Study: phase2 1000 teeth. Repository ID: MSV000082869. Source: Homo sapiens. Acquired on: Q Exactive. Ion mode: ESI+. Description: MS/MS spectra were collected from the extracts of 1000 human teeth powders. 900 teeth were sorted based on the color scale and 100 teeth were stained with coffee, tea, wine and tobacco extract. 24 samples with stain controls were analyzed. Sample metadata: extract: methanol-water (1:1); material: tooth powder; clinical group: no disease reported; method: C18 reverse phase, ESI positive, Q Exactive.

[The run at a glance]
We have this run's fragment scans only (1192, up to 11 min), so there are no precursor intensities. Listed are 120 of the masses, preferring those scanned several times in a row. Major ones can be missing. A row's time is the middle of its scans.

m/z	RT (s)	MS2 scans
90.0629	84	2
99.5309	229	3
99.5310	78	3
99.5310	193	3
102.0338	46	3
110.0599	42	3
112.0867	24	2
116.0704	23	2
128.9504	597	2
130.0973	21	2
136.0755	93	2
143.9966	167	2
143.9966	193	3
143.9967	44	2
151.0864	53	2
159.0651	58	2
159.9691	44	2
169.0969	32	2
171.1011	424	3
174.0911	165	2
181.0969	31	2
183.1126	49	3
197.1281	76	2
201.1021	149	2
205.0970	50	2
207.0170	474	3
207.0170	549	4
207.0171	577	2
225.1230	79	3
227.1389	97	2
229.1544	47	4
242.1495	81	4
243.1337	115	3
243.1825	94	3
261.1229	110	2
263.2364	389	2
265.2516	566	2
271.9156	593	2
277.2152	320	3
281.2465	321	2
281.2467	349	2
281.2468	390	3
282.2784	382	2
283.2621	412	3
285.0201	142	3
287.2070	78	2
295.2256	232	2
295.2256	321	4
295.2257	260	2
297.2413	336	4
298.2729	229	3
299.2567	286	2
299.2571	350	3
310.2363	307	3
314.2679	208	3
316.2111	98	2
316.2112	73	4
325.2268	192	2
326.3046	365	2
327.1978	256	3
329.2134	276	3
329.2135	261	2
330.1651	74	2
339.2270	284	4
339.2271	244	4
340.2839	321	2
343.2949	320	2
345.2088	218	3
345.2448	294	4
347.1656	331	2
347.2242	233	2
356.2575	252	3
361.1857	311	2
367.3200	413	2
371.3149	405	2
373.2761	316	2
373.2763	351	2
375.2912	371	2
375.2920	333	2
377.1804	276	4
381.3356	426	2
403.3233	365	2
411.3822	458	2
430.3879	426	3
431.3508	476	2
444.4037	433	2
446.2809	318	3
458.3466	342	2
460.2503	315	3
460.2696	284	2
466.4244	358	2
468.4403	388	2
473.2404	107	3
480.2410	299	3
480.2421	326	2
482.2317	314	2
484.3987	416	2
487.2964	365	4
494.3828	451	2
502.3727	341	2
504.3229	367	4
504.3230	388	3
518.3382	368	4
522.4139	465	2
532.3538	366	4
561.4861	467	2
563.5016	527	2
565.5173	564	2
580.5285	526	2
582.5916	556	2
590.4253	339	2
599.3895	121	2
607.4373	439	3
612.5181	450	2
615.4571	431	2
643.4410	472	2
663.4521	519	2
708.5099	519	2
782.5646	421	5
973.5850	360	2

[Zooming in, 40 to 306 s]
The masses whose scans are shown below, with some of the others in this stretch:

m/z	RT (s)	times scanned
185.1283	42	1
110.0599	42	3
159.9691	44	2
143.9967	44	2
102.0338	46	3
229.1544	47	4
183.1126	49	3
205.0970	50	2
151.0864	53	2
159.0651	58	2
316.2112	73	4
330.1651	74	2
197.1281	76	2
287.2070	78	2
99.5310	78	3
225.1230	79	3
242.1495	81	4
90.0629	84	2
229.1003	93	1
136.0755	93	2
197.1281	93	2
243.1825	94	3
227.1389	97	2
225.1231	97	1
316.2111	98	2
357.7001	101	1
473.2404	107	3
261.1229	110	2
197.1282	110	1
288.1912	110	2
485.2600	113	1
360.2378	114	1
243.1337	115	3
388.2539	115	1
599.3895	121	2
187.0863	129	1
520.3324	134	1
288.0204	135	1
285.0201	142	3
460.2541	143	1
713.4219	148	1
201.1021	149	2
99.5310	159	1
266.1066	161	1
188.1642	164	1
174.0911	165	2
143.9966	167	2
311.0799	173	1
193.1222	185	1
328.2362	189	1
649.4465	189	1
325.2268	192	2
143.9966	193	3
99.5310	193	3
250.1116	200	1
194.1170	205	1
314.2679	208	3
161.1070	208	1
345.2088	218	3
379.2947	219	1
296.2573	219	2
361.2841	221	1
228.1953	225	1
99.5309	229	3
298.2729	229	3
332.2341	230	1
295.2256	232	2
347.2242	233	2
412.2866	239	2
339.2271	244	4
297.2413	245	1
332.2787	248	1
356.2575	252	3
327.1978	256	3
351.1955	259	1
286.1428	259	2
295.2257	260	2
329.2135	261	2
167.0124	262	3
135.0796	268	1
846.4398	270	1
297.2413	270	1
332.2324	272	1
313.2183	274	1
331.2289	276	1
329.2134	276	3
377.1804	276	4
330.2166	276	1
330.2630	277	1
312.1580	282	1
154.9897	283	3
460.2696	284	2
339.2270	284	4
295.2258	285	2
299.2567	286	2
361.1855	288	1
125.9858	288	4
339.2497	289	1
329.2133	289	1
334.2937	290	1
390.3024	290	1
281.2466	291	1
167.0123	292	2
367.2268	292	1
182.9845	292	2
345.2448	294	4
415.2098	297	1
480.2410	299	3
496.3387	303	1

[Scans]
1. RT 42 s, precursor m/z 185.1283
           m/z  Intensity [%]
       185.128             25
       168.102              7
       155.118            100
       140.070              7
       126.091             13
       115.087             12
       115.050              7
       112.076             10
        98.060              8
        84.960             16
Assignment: C9H17N2O2+; most likely C9H16N2O2 as [M+H]+. No structure assigned.
Fragment ions: 98.060 = C5H8NO+; 112.076 = C6H10NO+; 115.050 = C4H7N2O2+; 115.087 = C5H11N2O+; 126.091 = C7H12NO+; 140.070 = C7H10NO2+; 155.118 = C8H15N2O+; 168.102 = C9H14NO2+; 185.128 = C9H17N2O2+ precursor

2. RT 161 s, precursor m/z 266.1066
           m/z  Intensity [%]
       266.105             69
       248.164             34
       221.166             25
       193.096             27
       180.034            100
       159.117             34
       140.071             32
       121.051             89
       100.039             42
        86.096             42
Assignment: C11H16N5OS+; most likely C11H15N5OS as [M+H]+. No structure assigned. Likely class: Imidazopyrimidines. This scan alone may not settle the call.
Fragment ions: 86.096 = C5H12N+; 121.051 = C5H5N4+; 180.034 = C6H6N5S+; 193.096 = C8H11N5O+•; 266.105 = C11H16N5OS+ precursor
Possible structures for C11H15N5OS [M+H]+ (probability): CC(C)=CCNc1nc(S(C)=O)nc2nc[nH]c12 (in silico) (0.17); none of these (0.83)

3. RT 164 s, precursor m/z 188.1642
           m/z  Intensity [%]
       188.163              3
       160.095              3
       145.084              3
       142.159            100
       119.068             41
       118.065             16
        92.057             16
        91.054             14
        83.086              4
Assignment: C10H22NO2+; most likely C10H21NO2 as [M+H]+. No structure assigned. Likely class: Carboxylic acids and derivatives.
Fragment ions: 91.054 = C7H7+; 142.159 = C9H20N+; 188.163 = C10H22NO2+ precursor
Possible structures for C10H21NO2 [M+H]+ (probability): 2-Aminodecanoic acid, CCCCCCCCC(N)C(=O)O (0.43); 2-amino-8-methylnonanoic acid, CC(C)CCCCCC(N)C(=O)O (0.03); none of these (0.54)

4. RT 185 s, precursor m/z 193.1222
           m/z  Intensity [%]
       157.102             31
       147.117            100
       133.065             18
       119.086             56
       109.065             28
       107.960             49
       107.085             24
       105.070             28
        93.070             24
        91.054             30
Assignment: Composition C12H17O2+; not identified further.
Fragment ions: 91.054 = C7H7+; 93.070 = C7H9+; 105.070 = C8H9+; 107.085 = C8H11+; 109.065 = C7H9O+; 119.086 = C9H11+; 133.065 = C9H9O+; 147.117 = C11H15+; 157.102 = C12H13+
Possible structures for C12H18O3 [M+H-H2O]+ (probability): Jasmonic acid, CCC=CCC1C(=O)CCC1CC(=O)O (0.14); none of these (0.86)

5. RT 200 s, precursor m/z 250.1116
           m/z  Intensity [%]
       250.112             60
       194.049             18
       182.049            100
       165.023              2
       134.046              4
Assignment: [M+H]+ of C11H15N5S; best candidate, uncertain: N-(3-methylbut-2-enyl)-2-methylsulfanyl-7H-purin-6-amine, CSc1nc(NCC=C(C)C)c2[nH]cnc2n1.
Fragment ions: 182.049 = C6H8N5S+; 194.049 = C7H8N5S+; 250.112 = C11H16N5S+ precursor
Possible structures for C11H15N5S [M+H]+ (probability): N-(3-methylbut-2-enyl)-2-methylsulfanyl-7H-purin-6-amine, CSc1nc(NCC=C(C)C)c2[nH]cnc2n1 (0.61); none of these (0.39)

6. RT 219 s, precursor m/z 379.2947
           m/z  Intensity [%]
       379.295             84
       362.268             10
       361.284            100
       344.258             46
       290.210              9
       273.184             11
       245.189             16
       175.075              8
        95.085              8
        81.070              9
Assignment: C22H39N2O3+; most likely C22H38N2O3 as [M+H]+. No structure assigned.
Fragment ions: 81.070 = C6H9+; 95.085 = C7H11+; 175.075 = C11H11O2+; 245.189 = C17H25O+; 290.210 = C18H28NO2+; 344.258 = C22H34NO2+; 361.284 = C22H37N2O2+; 362.268 = C22H36NO3+; 379.295 = C22H39N2O3+ precursor

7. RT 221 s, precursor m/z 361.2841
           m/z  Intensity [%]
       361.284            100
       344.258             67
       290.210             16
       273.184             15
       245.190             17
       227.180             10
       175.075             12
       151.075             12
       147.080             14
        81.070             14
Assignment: Elutes with scan 6, and the two masses fit one molecule, C22H38N2O3, as [M+H]+ there and [M+H-H2O]+ here. That would make the ion C22H37N2O2+.
Fragment ions: 81.070 = C6H9+; 147.080 = C10H11O+; 151.075 = C9H11O2+; 175.075 = C11H11O2+; 227.180 = C17H23+; 245.190 = C17H25O+; 273.184 = C18H25O2+; 290.210 = C18H28NO2+; 344.258 = C22H34NO2+; 361.284 = C22H37N2O2+ precursor

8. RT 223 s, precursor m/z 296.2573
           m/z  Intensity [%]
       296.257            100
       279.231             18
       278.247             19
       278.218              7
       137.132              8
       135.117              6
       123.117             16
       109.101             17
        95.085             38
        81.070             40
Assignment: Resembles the [M+H]+ spectrum of FA 18:3 (m/z 279.2319); the precursor differs by +H3N. 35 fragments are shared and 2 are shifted. That gives C18H34NO2+. Reads as ammonia added, most simply the ammonium adduct of the same compound. The scaffold is a hypothesis.
Fragment ions: 81.070 = C6H9+; 95.085 = C7H11+; 109.101 = C8H13+; 123.117 = C9H15+; 135.117 = C10H15+; 137.132 = C10H17+; 278.247 = C18H32NO+; 279.231 = C18H31O2+; 296.257 = C18H34NO2+ precursor

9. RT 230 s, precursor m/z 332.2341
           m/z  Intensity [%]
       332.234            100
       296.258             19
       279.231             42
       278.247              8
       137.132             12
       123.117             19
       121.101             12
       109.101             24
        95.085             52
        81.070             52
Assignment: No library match. Ranked ion formulas (unconfirmed): C17H35NO3P+, score 0.26. Losses from the precursor: HCl to 296.258. By mass alone: 137.132 C10H17+, 123.117 C9H15+, 121.101 C9H13+, 109.101 C8H13+, 95.085 C7H11+, 81.070 C6H9+.

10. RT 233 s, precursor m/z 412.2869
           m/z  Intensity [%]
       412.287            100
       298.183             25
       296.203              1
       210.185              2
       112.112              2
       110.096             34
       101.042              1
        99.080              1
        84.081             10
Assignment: Ion C23H42NO3S+; neutral C23H41NO3S, RDBE 4; structure open.
Fragment ions: 84.081 = C5H10N+; 110.096 = C7H12N+; 112.112 = C7H14N+; 210.185 = C13H24NO+; 298.183 = C16H28NO2S+; 412.287 = C23H42NO3S+ precursor

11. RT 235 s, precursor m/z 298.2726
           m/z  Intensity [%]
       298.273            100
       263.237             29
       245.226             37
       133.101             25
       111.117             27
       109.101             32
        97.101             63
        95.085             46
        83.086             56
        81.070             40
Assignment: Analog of FA 18:2; mass difference +17.0265, +H3N. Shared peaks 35, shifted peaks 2. Ion formula C18H36NO2+. Probably ammonia added, most simply the ammonium adduct of the same compound; the site is not known. The scaffold is a hypothesis.
Fragment ions: 81.070 = C6H9+; 83.086 = C6H11+; 95.085 = C7H11+; 97.101 = C7H13+; 109.101 = C8H13+; 111.117 = C8H15+; 133.101 = C10H13+; 245.226 = C18H29+; 263.237 = C18H31O+; 298.273 = C18H36NO2+ precursor

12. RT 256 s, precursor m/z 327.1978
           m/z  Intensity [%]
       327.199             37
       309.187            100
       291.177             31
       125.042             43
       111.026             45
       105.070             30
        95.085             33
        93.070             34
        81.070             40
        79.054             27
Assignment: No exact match. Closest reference: FA 18:2;O3 ([M+H-H2O]+ 311.2217), shifted by +15.9772 (+S -O). (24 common, 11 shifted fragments) That gives C18H31O3S+. Treat the relationship as a lead only.
Fragment ions: 79.054 = C6H7+; 81.070 = C6H9+; 93.070 = C7H9+; 95.085 = C7H11+; 105.070 = C8H9+; 111.026 = C6H7S+; 125.042 = C7H9S+; 291.177 = C18H27OS+; 309.187 = C18H29O2S+; 327.199 = C18H31O3S+ precursor

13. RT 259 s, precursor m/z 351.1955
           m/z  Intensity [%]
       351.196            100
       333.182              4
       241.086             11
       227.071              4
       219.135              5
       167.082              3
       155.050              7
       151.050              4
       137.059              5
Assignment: Best ion formula, uncertain: C18H32NaO3S+. This ion alone may not settle the call.
Fragment ions: 137.059 = C8H9O2+; 155.050 = C6H12NaOS+; 219.135 = C12H20NaO2+; 227.071 = C9H16NaO3S+; 241.086 = C10H18NaO3S+; 351.196 = C18H32NaO3S+ precursor

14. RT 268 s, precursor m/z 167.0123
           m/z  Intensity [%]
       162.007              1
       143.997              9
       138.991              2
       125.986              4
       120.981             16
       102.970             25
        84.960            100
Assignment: Reads as inorganic or metal-containing ion.

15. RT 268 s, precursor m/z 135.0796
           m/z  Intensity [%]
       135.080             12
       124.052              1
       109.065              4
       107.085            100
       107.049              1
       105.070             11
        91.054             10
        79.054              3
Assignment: C9H11O+; most likely C9H10O as [M+H]+. No structure assigned. Likely class: Benzene and substituted derivatives.
Fragment ions: 91.054 = C7H7+; 105.070 = C8H9+; 107.085 = C8H11+; 109.065 = C7H9O+; 135.080 = C9H11O+ precursor
Possible structures for C9H10O [M+H]+ (probability): 3,4-Dimethylbenzaldehyde, Cc1ccc(C=O)cc1C (0.15); 2,4-Dimethylbenzaldehyde, Cc1ccc(C=O)c(C)c1 (0.07); 3,5-Dimethylbenzaldehyde, Cc1cc(C)cc(C=O)c1 (0.04); none of these (0.74)

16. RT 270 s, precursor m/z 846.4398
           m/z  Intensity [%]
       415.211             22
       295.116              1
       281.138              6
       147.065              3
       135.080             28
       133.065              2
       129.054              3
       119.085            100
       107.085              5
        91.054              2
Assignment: Tentatively Dimethyldibenzylidene sorbitol, Cc1ccc(C2OC3COC(c4ccc(C)c(C)c4)OC3C(C(O)CO)O2)cc1C or a related isomer (C24H30O6, [2M+NH4]+). This ion alone may not settle the call.
Fragment ions: 107.085 = C8H11+; 119.085 = C9H11+; 135.080 = C9H11O+; 281.138 = C15H21O5+; 415.211 = C24H31O6+

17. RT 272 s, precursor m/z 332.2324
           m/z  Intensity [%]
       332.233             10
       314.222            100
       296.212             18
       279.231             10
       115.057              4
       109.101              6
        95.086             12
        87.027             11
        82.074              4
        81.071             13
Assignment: C19H30N3O2+; most likely C19H29N3O2 as [M+H]+. No structure assigned.
Fragment ions: 109.101 = C8H13+; 279.231 = C16H29N3O+•; 296.212 = C19H26N3+; 314.222 = C19H28N3O+; 332.233 = C19H30N3O2+ precursor

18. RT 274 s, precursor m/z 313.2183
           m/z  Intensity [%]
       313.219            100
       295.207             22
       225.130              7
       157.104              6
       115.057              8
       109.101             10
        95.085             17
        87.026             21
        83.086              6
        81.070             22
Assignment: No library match. No confident formula. By mass alone: 109.101 C8H13+, 95.085 C7H11+, 83.086 C6H11+, 81.070 C6H9+.

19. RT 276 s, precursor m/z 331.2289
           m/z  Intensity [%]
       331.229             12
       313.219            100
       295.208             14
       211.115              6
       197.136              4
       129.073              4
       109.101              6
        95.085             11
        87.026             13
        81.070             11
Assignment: C18H35O3S+; most likely C18H34O3S as [M+H]+. No structure assigned.
Fragment ions: 81.070 = C6H9+; 87.026 = C4H7S+; 95.085 = C7H11+; 109.101 = C8H13+; 129.073 = C7H13S+; 295.208 = C18H31OS+; 313.219 = C18H33O2S+; 331.229 = C18H35O3S+ precursor
Possible structures for C18H34O3S [M+H]+ (probability): O=C(O)CCCCCCCC1CCC(CCCCCCO)S1 (in silico) (0.07); 8-[3-[(2R)-2-hydroxyoctyl]thiiran-2-yl]octanoic acid, CCCCCCC(O)CC1SC1CCCCCCCC(=O)O (0.04); none of these (0.89)

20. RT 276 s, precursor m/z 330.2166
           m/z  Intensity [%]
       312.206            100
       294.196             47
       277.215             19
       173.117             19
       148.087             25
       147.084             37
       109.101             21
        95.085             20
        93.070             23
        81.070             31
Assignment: Best ion formula, uncertain: C18H33O3S+. What was isolated is the M+1 isotope of that ion.

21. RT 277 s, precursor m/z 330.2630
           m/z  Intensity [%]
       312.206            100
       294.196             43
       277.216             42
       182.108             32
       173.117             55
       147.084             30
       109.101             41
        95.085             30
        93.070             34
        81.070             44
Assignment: C18H36NO4+; most likely C18H32O4 as [M+NH4]+. No structure assigned.
Fragment ions: 81.070 = C6H9+; 93.070 = C7H9+; 95.085 = C7H11+; 109.101 = C8H13+; 173.117 = C9H17O3+; 277.216 = C18H29O2+

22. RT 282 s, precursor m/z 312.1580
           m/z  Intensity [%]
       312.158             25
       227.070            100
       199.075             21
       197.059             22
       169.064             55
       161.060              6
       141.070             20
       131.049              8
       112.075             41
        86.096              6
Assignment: Likely Piperettine, O=C(C=CC=CC=Cc1ccc2c(c1)OCO2)N1CCCCC1 (C19H21NO3, [M+H]+). Likely class: Benzodioxoles.
Fragment ions: 86.096 = C5H12N+ from *N1CCCCC1; 112.075 = C6H10NO+ from *C(=O)N1CCCCC1; 131.049 = C9H7O+; 141.070 = C11H9+; 161.060 = C10H9O2+; 169.064 = C12H9O+; 197.059 = C13H9O2+; 199.075 = C13H11O2+ from *C=CC=CC=Cc1ccc2c(c1)OCO2; 227.070 = C14H11O3+ from *C(=O)C=CC=CC=Cc1ccc2c(c1)OCO2; 312.158 = C19H22NO3+ precursor
Possible structures for C19H21NO3 [M+H]+ (probability): Piperettine, O=C(C=CC=CC=Cc1ccc2c(c1)OCO2)N1CCCCC1 (0.72); none of these (0.28)

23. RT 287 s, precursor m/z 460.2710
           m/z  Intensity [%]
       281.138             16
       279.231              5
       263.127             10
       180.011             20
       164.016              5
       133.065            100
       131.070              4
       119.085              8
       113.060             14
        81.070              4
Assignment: Best ion formula, uncertain: C26H38NO6+.
Fragment ions: 113.060 = C6H9O2+; 119.085 = C9H11+; 131.070 = C6H11O3+; 133.065 = C9H9O+; 263.127 = C15H19O4+; 279.231 = C18H31O2+; 281.138 = C15H21O5+

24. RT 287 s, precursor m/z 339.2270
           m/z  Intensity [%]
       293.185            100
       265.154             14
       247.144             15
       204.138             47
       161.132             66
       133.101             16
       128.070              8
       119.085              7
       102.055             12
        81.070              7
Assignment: C18H31N2O4+; most likely C18H30N2O4 as [M+H]+. No structure assigned.
Fragment ions: 81.070 = C6H9+; 102.055 = C4H8NO2+; 119.085 = C9H11+; 128.070 = C6H10NO2+; 133.101 = C10H13+; 161.132 = C12H17+; 204.138 = C13H18NO+; 265.154 = C14H21N2O3+; 293.185 = C16H25N2O3+

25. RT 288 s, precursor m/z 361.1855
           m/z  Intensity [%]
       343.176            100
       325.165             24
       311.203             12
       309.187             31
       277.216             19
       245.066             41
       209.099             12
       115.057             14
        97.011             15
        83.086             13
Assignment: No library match. Ranked ion formulas (unconfirmed): C18H33O3S2+, score 0.58. Assuming C18H33O3S2+: assigned ions: 343.176 C18H31O2S2+, 325.165 C18H29OS2+, 311.203 C18H31O2S+, 309.187 C18H29O2S+, 277.216 C18H29O2+, 245.066 C11H17O2S2+, 209.099 C12H17OS+, 115.057 C6H11S+, 97.011 C5H5S+, 83.086 C6H11+. Losses from the precursor: H2O to 343.176, 2 H2O to 325.165.

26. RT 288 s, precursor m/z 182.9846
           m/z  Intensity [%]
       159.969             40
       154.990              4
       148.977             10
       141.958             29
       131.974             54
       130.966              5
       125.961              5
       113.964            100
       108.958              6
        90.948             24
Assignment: Reads as iron adduct ion (FeC5H7N2O2+).

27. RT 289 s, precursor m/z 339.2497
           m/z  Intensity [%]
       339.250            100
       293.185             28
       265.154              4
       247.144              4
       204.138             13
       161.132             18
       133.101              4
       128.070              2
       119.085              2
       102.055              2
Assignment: Composition C18H36NaO4+; not identified further. This ion alone may not settle the call.

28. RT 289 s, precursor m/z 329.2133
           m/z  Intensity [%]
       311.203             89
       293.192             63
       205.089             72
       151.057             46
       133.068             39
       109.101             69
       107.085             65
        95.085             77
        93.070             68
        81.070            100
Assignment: Best ion formula, uncertain: C18H33O3S+.
Fragment ions: 81.070 = C6H9+; 93.070 = C7H9+; 95.085 = C7H11+; 107.085 = C8H11+; 109.101 = C8H13+; 133.068 = C6H13OS+; 151.057 = C9H11S+; 205.089 = C9H17O3S+; 293.192 = C18H29OS+; 311.203 = C18H31O2S+

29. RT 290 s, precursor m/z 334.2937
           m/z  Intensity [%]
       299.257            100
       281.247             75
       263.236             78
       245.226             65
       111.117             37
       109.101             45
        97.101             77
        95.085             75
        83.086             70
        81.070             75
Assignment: [M+NH4]+ of C18H36O4; probably 9,10-Dihydroxystearic acid, CCCCCCCCC(O)C(O)CCCCCCCC(=O)O or a near isomer. Likely class: Fatty Acyls.
Fragment ions: 81.070 = C6H9+; 83.086 = C6H11+; 95.085 = C7H11+; 97.101 = C7H13+; 109.101 = C8H13+; 111.117 = C8H15+; 245.226 = C18H29+; 263.236 = C18H31O+; 281.247 = C18H33O2+; 299.257 = C18H35O3+
Possible structures for C18H36O4 [M+NH4]+ (probability): 9,10-Dihydroxystearic acid, CCCCCCCCC(O)C(O)CCCCCCCC(=O)O (0.47); 9,18-dihydroxyoctadecanoic acid, O=C(O)CCCCCCCC(O)CCCCCCCCCO (0.05); 10,11-dihydroxy stearic acid, CCCCCCCC(O)C(O)CCCCCCCCC(=O)O (0.04); 10,18-dihydroxyoctadecanoic acid, O=C(O)CCCCCCCCC(O)CCCCCCCCO (0.04); 8,10-dihydroxyoctadecanoic acid, CCCCCCCCC(O)CC(O)CCCCCCC(=O)O (0.03); none of these (0.37)

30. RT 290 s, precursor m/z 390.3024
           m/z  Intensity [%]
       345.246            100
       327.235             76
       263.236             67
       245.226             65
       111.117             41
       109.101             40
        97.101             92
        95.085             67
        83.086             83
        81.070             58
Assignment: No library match. Ranked ion formulas (unconfirmed): C21H44NO3S+, score 0.68. The first would be C21H43NO3S as [M+H]+. Assuming C21H44NO3S+: peaks explained: 345.246 C19H37O3S+, 327.235 C19H35O2S+, 263.236 C18H31O+, 245.226 C18H29+, 111.117 C8H15+, 109.101 C8H13+, 97.101 C7H13+, 95.085 C7H11+, 83.086 C6H11+, 81.070 C6H9+. Losses from the precursor: C2H7N to 345.246.

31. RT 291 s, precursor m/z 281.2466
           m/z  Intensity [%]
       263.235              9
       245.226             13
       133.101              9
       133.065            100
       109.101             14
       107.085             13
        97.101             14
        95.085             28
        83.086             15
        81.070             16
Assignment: Appears at about the same time as scan 29, and the two masses fit one molecule, C18H36O4, as [M+NH4]+ there and [M+H-2H2O]+ here. The ion is then C18H33O2+.
Fragment ions: 81.070 = C6H9+; 83.086 = C6H11+; 95.085 = C7H11+; 97.101 = C7H13+; 107.085 = C8H11+; 109.101 = C8H13+; 133.101 = C10H13+; 245.226 = C18H29+; 263.235 = C18H31O+

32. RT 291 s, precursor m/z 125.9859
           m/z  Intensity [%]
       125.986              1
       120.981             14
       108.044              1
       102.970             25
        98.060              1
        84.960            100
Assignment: Reads as calcium adduct ion (CaC3H4NO2+).

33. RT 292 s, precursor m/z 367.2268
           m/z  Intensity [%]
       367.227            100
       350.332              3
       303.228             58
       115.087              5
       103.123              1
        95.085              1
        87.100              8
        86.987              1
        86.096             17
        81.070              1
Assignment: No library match. No confident formula. By mass alone: 115.087 C5H11N2O+, 86.096 C5H12N+. Often a marker: 86.096 (leucine or isoleucine immonium); isomers are possible.

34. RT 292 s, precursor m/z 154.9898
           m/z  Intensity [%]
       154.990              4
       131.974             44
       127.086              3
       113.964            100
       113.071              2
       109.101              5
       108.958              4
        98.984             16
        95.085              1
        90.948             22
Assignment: Reads as inorganic or metal-containing ion.

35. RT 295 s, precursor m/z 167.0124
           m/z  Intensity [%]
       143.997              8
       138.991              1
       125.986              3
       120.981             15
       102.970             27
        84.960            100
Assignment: Reads as inorganic or metal-containing ion.

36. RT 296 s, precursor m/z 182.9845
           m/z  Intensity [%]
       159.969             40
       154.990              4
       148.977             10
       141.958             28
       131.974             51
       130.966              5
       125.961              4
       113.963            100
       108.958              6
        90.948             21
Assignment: Reads as iron adduct ion (FeC5H7N2O2+).

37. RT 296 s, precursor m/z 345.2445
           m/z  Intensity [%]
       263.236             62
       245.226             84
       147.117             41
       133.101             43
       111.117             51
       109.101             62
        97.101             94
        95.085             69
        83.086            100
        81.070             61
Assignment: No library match. Ranked ion formulas (unconfirmed): C19H37O3S+, score 0.72. Assuming C19H37O3S+: fragments: 263.236 C18H31O+, 245.226 C18H29+, 147.117 C11H15+, 133.101 C10H13+, 111.117 C8H15+, 109.101 C8H13+, 97.101 C7H13+, 95.085 C7H11+, 83.086 C6H11+, 81.070 C6H9+.

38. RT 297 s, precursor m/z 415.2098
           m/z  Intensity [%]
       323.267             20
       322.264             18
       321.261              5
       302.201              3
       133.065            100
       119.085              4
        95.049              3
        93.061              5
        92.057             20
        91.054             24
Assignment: Tentatively Dimethyldibenzylidene sorbitol, Cc1ccc(C2OC3COC(c4ccc(C)c(C)c4)OC3C(C(O)CO)O2)cc1C or a related isomer (C24H30O6, [M+H]+).
Fragment ions: 91.054 = C7H7+; 119.085 = C9H11+; 133.065 = C9H9O+
Possible structures for C24H30O6 [M+H]+ (probability): Dimethyldibenzylidene sorbitol, Cc1ccc(C2OC3COC(c4ccc(C)c(C)c4)OC3C(C(O)CO)O2)cc1C (0.24); Cc1cc(C)cc(C2OC3COC(c4cc(C)cc(C)c4)OC3C(C(O)CO)O2)c1 (0.08); CCc1ccc(C2OC3COC(c4ccc(CC)cc4)OC3C(C(O)CO)O2)cc1 (0.06); Cc1ccc(C2OC3COC(c4ccc(C)cc4C)OC3C(C(O)CO)O2)c(C)c1 (0.05); Cc1ccc(C2OCC(C(O)C(O)C3COC(c4ccc(C)c(C)c4)O3)O2)cc1C (0.05); none of these (0.52)

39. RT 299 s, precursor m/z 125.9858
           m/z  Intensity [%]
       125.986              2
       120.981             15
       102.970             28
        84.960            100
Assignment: Reads as calcium adduct ion (CaC3H4NO2+).

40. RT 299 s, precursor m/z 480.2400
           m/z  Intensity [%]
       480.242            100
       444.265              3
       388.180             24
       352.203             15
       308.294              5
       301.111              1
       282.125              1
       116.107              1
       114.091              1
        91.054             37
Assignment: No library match. Ranked ion formulas (unconfirmed): C25H38NO6S+, score 0.47. By mass alone: 91.054 C7H7+. Often a marker: 91.054 (benzyl or tropylium); isomers are possible.

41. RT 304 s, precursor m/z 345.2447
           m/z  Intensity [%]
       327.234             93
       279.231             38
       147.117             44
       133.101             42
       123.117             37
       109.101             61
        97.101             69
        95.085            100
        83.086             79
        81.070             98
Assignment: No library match. Ranked ion formulas (unconfirmed): C19H37O3S+, score 0.74. Assuming C19H37O3S+: fragments: 327.234 C19H35O2S+, 279.231 C18H31O2+, 147.117 C11H15+, 133.101 C10H13+, 123.117 C9H15+, 109.101 C8H13+, 97.101 C7H13+, 95.085 C7H11+, 83.086 C6H11+, 81.070 C6H9+. Losses from the precursor: H2O to 327.234.

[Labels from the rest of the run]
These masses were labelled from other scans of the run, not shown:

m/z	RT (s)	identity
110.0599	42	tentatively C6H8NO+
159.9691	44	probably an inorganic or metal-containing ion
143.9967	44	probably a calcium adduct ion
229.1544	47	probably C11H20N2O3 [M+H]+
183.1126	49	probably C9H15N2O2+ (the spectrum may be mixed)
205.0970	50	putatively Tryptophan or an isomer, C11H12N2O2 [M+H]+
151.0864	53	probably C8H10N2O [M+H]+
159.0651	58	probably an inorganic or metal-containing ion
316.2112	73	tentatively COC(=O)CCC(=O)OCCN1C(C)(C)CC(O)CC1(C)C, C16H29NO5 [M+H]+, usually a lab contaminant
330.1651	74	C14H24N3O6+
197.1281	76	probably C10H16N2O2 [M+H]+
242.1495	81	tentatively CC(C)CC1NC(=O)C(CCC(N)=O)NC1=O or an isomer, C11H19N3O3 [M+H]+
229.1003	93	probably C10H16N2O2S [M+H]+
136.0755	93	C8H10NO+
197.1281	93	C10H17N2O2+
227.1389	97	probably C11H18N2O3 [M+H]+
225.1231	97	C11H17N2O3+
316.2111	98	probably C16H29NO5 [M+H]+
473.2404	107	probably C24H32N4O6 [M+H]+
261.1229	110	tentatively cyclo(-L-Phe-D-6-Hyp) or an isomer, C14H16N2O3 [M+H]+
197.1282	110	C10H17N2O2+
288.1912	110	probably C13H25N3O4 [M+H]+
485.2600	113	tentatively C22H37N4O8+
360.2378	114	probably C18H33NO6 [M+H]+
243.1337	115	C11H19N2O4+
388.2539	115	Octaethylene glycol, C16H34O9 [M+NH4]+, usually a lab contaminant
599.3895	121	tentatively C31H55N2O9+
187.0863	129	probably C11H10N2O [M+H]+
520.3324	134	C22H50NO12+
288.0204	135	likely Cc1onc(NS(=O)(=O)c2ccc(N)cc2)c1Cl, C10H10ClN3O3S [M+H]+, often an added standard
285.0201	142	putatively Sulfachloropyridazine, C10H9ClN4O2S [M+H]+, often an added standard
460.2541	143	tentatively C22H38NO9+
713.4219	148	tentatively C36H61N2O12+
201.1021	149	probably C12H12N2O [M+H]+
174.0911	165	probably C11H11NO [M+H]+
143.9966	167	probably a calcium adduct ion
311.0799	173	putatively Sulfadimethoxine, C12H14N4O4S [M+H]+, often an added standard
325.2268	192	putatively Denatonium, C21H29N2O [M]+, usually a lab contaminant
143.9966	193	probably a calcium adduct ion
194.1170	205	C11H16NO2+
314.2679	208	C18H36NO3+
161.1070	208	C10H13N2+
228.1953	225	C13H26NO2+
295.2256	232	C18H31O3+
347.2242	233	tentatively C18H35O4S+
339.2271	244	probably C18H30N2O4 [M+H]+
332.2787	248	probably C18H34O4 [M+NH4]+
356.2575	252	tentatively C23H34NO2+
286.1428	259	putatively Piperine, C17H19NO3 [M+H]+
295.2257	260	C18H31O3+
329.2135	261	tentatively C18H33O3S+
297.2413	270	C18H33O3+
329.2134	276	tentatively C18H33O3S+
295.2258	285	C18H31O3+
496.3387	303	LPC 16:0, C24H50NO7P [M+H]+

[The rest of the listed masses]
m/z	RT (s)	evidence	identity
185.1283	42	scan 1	probably C9H16N2O2 [M+H]+
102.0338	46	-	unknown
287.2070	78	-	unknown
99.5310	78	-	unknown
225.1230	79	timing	probably [M+H-NH3]+ of the molecule that gives 242.1495 (tentatively CC(C)CC1NC(=O)C(CCC(N)=O)NC1=O or an isomer)
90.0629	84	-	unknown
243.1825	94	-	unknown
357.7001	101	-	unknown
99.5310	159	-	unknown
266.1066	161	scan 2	probably C11H15N5OS [M+H]+
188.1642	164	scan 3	probably C10H21NO2 [M+H]+
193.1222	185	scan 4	C12H17O2+
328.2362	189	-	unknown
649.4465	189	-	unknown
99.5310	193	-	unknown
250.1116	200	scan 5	tentatively N-(3-methylbut-2-enyl)-2-methylsulfanyl-7H-purin-6-amine, C11H15N5S [M+H]+
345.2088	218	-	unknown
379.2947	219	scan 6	probably C22H38N2O3 [M+H]+
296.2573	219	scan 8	C18H34NO2+
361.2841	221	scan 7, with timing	probably [M+H-H2O]+ of the molecule that gives 379.2947 (C22H38N2O3)
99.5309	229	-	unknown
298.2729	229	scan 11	C18H36NO2+
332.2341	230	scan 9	unknown
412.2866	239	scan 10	C23H42NO3S+
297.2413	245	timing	probably [M+H-H2O]+ of the molecule that gives 332.2787 (C18H34O4)
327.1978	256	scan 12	C18H31O3S+
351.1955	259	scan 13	tentatively C18H32NaO3S+
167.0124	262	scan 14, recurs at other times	probably an inorganic or metal-containing ion (perhaps background, or a peak's tail)
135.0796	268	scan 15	probably C9H10O [M+H]+
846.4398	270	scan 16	tentatively Dimethyldibenzylidene sorbitol or an isomer, C24H30O6 [2M+NH4]+
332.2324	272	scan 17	probably C19H29N3O2 [M+H]+
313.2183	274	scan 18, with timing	probably [M+H-H2O]+ of the molecule that gives 331.2289 (C18H34O3S)
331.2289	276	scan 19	probably C18H34O3S [M+H]+
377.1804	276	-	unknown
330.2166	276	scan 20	perhaps an isotope peak of C18H33O3S+
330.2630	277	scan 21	probably C18H32O4 [M+NH4]+
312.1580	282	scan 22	likely Piperettine, C19H21NO3 [M+H]+
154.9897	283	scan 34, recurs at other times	probably an inorganic or metal-containing ion (perhaps background, or a peak's tail)
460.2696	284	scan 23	tentatively C26H38NO6+
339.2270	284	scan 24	probably C18H30N2O4 [M+H]+
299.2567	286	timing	probably [M+H-H2O]+ of the molecule that gives 334.2937 (likely 9,10-Dihydroxystearic acid or an isomer)
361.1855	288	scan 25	unknown
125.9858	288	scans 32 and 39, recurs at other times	probably a calcium adduct ion (perhaps background, or a peak's tail)
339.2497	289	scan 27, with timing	probably [M+Na]+ of the molecule that gives 334.2937 (likely 9,10-Dihydroxystearic acid or an isomer)
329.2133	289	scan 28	tentatively C18H33O3S+
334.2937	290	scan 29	likely 9,10-Dihydroxystearic acid or an isomer, C18H36O4 [M+NH4]+
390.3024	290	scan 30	unknown
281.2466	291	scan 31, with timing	probably [M+H-2H2O]+ of the molecule that gives 334.2937 (likely 9,10-Dihydroxystearic acid or an isomer)
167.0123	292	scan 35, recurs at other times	probably an inorganic or metal-containing ion (perhaps background, or a peak's tail)
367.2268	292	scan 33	unknown
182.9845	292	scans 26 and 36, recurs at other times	probably an iron adduct ion (perhaps background, or a peak's tail)
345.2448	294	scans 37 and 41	unknown
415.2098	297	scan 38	tentatively Dimethyldibenzylidene sorbitol or an isomer, C24H30O6 [M+H]+
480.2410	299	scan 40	unknown

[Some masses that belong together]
- At 81 s, 2 masses probably come from one molecule, tentatively CC(C)CC1NC(=O)C(CCC(N)=O)NC1=O or an isomer (C11H19N3O3): 242.1495 [M+H]+ and 225.1230 [M+H-NH3]+.
- At 219 s, 2 masses probably come from one molecule, C22H38N2O3: 379.2947 [M+H]+ and 361.2841 [M+H-H2O]+.
- At 248 s, 2 masses probably come from one molecule, C18H34O4: 332.2787 [M+NH4]+ and 297.2413 [M+H-H2O]+.
- At 276 s, 2 masses probably come from one molecule, C18H34O3S: 331.2289 [M+H]+ and 313.2183 [M+H-H2O]+.
- At 290 s, 4 masses probably come from one molecule, likely 9,10-Dihydroxystearic acid or an isomer (C18H36O4): 334.2937 [M+NH4]+, 339.2497 [M+Na]+, 299.2567 [M+H-H2O]+ and 281.2466 [M+H-2H2O]+.